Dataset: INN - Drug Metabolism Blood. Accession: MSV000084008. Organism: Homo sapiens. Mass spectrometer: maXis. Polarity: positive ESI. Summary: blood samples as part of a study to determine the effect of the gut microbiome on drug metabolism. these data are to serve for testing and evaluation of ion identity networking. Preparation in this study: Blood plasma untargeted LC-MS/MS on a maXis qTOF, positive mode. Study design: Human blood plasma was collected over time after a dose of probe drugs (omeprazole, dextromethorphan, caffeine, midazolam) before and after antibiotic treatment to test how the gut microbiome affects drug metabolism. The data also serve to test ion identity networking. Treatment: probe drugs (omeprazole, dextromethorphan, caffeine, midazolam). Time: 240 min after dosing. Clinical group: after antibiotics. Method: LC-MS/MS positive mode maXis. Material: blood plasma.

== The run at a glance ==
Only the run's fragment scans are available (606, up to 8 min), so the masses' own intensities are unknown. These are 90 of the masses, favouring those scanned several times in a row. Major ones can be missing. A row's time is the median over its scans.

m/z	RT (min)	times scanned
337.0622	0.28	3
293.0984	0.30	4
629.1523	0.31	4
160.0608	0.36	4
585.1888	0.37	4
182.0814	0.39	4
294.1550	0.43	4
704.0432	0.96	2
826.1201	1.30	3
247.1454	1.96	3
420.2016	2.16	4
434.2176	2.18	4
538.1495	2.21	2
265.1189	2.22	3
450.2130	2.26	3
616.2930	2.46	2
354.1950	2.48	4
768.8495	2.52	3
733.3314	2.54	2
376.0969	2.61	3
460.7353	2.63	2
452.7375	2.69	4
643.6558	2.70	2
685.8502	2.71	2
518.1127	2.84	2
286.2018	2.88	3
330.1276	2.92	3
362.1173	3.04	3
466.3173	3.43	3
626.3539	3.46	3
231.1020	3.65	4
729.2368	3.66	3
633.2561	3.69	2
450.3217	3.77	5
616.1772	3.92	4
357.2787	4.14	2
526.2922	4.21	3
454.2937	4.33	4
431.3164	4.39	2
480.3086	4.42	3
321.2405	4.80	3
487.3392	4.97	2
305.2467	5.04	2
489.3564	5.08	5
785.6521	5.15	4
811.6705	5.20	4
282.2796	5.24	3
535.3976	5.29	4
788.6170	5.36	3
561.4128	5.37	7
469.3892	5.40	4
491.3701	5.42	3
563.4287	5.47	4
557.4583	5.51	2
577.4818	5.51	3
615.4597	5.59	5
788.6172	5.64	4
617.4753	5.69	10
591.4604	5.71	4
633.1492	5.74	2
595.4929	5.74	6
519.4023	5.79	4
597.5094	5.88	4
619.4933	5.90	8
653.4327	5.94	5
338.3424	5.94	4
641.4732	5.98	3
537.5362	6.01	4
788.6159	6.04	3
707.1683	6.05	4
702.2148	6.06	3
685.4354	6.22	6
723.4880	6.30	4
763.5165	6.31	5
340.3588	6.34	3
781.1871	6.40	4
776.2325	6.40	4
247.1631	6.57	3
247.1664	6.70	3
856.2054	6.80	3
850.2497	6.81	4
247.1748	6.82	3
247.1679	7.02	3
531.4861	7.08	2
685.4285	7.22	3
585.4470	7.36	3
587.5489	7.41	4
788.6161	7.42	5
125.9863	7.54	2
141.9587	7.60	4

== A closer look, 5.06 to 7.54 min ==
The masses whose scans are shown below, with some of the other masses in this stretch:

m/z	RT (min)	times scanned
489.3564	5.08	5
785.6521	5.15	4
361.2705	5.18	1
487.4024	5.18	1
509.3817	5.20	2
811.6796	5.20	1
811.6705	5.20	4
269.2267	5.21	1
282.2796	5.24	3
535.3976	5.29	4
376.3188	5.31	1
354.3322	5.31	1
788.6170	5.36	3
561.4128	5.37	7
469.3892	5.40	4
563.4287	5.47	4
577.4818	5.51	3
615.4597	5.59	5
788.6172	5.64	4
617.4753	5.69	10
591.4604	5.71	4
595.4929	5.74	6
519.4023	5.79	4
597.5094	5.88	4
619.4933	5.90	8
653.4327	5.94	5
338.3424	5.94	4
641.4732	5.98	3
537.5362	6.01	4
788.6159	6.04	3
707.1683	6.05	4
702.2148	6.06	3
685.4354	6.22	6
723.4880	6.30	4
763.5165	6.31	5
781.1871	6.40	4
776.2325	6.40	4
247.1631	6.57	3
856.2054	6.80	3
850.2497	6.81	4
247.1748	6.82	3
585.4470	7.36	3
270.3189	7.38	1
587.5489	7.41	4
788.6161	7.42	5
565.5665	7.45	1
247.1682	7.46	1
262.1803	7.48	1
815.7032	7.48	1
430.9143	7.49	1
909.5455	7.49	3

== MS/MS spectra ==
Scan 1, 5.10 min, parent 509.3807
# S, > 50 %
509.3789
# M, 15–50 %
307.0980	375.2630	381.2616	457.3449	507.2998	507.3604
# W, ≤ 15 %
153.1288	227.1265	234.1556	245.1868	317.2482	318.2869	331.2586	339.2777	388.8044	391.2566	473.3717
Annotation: Ion formula probably C30H53O6+. A better scan would help confirm this. Some main peaks are unassigned, so the spectrum may be mixed.

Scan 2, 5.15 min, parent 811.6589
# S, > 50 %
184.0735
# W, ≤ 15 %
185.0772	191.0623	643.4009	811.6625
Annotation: A weak lead: SM 42:3;O2, C47H91N2O6P, [M+H]+.
Annotated peaks: 184.0735 = C5H15NO4P+ | 811.6625 = C47H92N2O6P+ (precursor)

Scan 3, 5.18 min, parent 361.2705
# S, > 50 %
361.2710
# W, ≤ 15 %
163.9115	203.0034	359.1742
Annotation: Ion formula probably C23H37O3+. Possibly formed in the source.

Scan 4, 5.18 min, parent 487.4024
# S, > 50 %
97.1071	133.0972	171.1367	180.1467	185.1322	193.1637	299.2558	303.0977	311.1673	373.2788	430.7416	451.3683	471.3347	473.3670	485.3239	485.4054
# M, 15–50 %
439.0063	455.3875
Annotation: Ion formula probably C28H55O6+. A better scan would help confirm this. Some main peaks are unassigned, so the spectrum may be mixed.

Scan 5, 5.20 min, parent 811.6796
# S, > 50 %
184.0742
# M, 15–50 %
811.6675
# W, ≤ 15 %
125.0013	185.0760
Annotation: A weak lead: SM 42:3;O2, C47H91N2O6P, [M+H]+. A better scan would help confirm this.

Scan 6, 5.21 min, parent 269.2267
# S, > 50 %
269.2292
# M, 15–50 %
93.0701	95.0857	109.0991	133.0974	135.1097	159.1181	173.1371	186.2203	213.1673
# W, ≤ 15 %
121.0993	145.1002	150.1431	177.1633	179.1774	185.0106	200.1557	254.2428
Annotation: Ion formula probably C20H29+.

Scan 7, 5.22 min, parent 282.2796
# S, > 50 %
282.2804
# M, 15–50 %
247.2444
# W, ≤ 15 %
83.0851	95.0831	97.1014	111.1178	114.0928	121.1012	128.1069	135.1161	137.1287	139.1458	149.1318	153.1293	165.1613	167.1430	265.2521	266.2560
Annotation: The ion is C18H36NO+.
Annotated peaks: 83.0851 = C6H11+ | 97.1014 = C7H13+ | 111.1178 = C8H15+ | 114.0928 = C6H12NO+ | 121.1012 = C9H13+ | 128.1069 = C7H14NO+ | 135.1161 = C10H15+ | 149.1318 = C11H17+ | 153.1293 = C10H17O+ | 167.1430 = C11H19O+ | 247.2444 = C18H31+ | 265.2521 = C18H33O+ | 282.2804 = C18H36NO+ (precursor)

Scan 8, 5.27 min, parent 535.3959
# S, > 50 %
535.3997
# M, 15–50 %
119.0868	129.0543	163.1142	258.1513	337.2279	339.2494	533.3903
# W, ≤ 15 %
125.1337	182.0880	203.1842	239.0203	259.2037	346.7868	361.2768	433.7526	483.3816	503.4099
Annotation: Ion formula probably C32H55O6+. A better scan would help confirm this.

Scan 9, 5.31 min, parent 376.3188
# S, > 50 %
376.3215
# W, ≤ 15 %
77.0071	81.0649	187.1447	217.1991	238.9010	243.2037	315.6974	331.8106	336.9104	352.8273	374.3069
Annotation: Ion formula probably C24H42NO2+. A better scan would help confirm this.

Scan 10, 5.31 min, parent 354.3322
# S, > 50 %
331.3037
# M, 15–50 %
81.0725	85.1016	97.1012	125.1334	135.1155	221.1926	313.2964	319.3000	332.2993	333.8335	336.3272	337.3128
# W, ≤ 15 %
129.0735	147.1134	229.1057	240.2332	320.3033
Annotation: By mass alone: 125.1334 C9H17+, 97.1012 C7H13+, 85.1016 C6H13+.

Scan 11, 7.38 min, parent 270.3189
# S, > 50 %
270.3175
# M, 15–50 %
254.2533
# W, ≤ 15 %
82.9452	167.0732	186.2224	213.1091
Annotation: Ion formula probably C18H40N+. A better scan would help confirm this.

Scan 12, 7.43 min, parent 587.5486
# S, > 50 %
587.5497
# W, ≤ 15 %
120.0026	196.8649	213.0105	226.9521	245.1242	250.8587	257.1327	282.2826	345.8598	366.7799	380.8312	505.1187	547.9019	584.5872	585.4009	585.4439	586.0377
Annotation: The ion is C36H72N2NaO2+. Another ion of the same compound would help confirm this.

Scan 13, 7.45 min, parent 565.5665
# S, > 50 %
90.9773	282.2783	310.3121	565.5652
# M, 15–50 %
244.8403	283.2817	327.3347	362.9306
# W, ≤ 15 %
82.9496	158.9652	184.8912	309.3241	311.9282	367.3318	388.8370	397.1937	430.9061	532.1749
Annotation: Ion formula probably C36H73N2O2+.
Annotated peaks: 282.2783 = C18H36NO+ | 309.3241 = C20H41N2+ | 310.3121 = C20H40NO+ | 327.3347 = C20H43N2O+ | 367.3318 = C22H43N2O2+ | 565.5652 = C36H73N2O2+ (precursor)
Ranked candidates for C36H72N2O2 [M+H]+: N-[2-(hexadecanoylamino)ethyl]octadecanamide, CCCCCCCCCCCCCCCCCC(=O)NCCNC(=O)CCCCCCCCCCCCCCC (0.22) | N-[4-(hexadecanoylamino)butyl]hexadecanamide, CCCCCCCCCCCCCCCC(=O)NCCCCNC(=O)CCCCCCCCCCCCCCC (0.13) | something else (0.65)

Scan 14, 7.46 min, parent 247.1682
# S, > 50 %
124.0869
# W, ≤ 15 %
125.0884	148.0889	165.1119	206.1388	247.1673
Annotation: Ion formula probably C12H19N6+.
Annotated peaks: 124.0869 = C6H10N3+ | 148.0889 = C8H10N3+ | 165.1119 = C8H13N4+ | 247.1673 = C12H19N6+ (precursor)

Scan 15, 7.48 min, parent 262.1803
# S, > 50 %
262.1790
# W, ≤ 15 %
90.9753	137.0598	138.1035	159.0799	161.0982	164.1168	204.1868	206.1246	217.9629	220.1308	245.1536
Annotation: Ion formula probably C16H24NO2+. A better scan would help confirm this.
Annotated peaks: 137.0598 = C8H9O2+ | 159.0799 = C11H11O+ | 220.1308 = C13H18NO2+ | 245.1536 = C16H21O2+ | 262.1790 = C16H24NO2+ (precursor)

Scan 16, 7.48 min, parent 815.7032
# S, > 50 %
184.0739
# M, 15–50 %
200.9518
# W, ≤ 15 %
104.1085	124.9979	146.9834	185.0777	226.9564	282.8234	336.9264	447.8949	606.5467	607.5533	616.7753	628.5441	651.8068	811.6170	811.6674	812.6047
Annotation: Likely the lipid SM 42:1;O2 (C47H95N2O6P, [M+H]+).
Annotated peaks: 104.1085 = C5H14NO+ | 146.9834 = C4H4O4P+

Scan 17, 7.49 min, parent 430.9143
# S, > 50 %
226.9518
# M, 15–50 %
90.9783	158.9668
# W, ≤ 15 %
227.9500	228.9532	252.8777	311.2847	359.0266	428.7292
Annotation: Likely salt cluster ion.

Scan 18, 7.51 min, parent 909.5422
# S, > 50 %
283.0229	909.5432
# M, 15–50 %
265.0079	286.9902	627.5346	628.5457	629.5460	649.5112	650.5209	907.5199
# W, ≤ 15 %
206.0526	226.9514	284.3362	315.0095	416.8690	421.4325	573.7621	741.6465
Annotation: Likely the lipid PI 38:4 (C47H83O13P, [M+Na]+).

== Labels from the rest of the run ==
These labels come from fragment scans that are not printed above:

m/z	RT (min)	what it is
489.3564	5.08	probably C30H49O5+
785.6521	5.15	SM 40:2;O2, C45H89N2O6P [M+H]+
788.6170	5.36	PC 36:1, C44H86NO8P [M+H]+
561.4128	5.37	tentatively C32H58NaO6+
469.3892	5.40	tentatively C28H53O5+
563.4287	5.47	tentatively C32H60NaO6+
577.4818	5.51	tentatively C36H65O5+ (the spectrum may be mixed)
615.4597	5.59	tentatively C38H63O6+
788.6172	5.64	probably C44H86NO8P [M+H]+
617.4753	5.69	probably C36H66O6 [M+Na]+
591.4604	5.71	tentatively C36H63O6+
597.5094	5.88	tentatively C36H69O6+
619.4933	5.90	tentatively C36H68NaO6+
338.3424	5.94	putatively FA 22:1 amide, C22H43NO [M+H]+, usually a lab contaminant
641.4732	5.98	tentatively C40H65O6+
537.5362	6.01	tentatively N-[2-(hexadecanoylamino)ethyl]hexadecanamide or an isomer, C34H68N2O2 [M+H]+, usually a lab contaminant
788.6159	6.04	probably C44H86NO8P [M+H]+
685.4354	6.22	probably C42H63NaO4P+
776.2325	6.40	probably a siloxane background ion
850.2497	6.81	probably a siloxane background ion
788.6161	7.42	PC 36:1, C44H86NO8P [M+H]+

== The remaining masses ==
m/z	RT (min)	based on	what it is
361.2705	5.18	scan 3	tentatively C23H37O3+
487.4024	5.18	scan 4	tentatively C28H55O6+ (the spectrum may be mixed)
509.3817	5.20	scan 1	tentatively C30H53O6+ (the spectrum may be mixed)
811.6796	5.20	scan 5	tentatively SM 42:3;O2, C47H91N2O6P [M+H]+
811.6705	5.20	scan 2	tentatively SM 42:3;O2, C47H91N2O6P [M+H]+
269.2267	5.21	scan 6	tentatively C20H29+
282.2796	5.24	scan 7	C18H36NO+
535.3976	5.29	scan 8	tentatively C32H55O6+
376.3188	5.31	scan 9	tentatively C24H42NO2+
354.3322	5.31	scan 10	unknown
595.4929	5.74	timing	probably [M+H]+ of the molecule that gives 617.4753 (C36H66O6)
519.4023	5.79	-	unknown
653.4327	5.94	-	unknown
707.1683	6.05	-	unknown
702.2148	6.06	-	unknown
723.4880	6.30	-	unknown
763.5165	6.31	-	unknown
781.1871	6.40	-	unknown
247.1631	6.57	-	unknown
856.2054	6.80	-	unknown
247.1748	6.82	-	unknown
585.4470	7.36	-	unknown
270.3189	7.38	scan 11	tentatively C18H40N+
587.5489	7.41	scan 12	probably C36H72N2NaO2+
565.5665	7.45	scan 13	tentatively C36H73N2O2+
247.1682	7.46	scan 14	tentatively C12H19N6+
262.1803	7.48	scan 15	tentatively C16H24NO2+
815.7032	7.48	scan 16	likely SM 42:1;O2, C47H95N2O6P [M+H]+
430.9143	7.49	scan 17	probably a salt cluster ion
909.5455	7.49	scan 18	likely PI 38:4, C47H83O13P [M+Na]+

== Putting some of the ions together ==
- At 5.69 min, 2 masses probably come from one molecule, C36H66O6: 617.4753 [M+Na]+ and 595.4929 [M+H]+.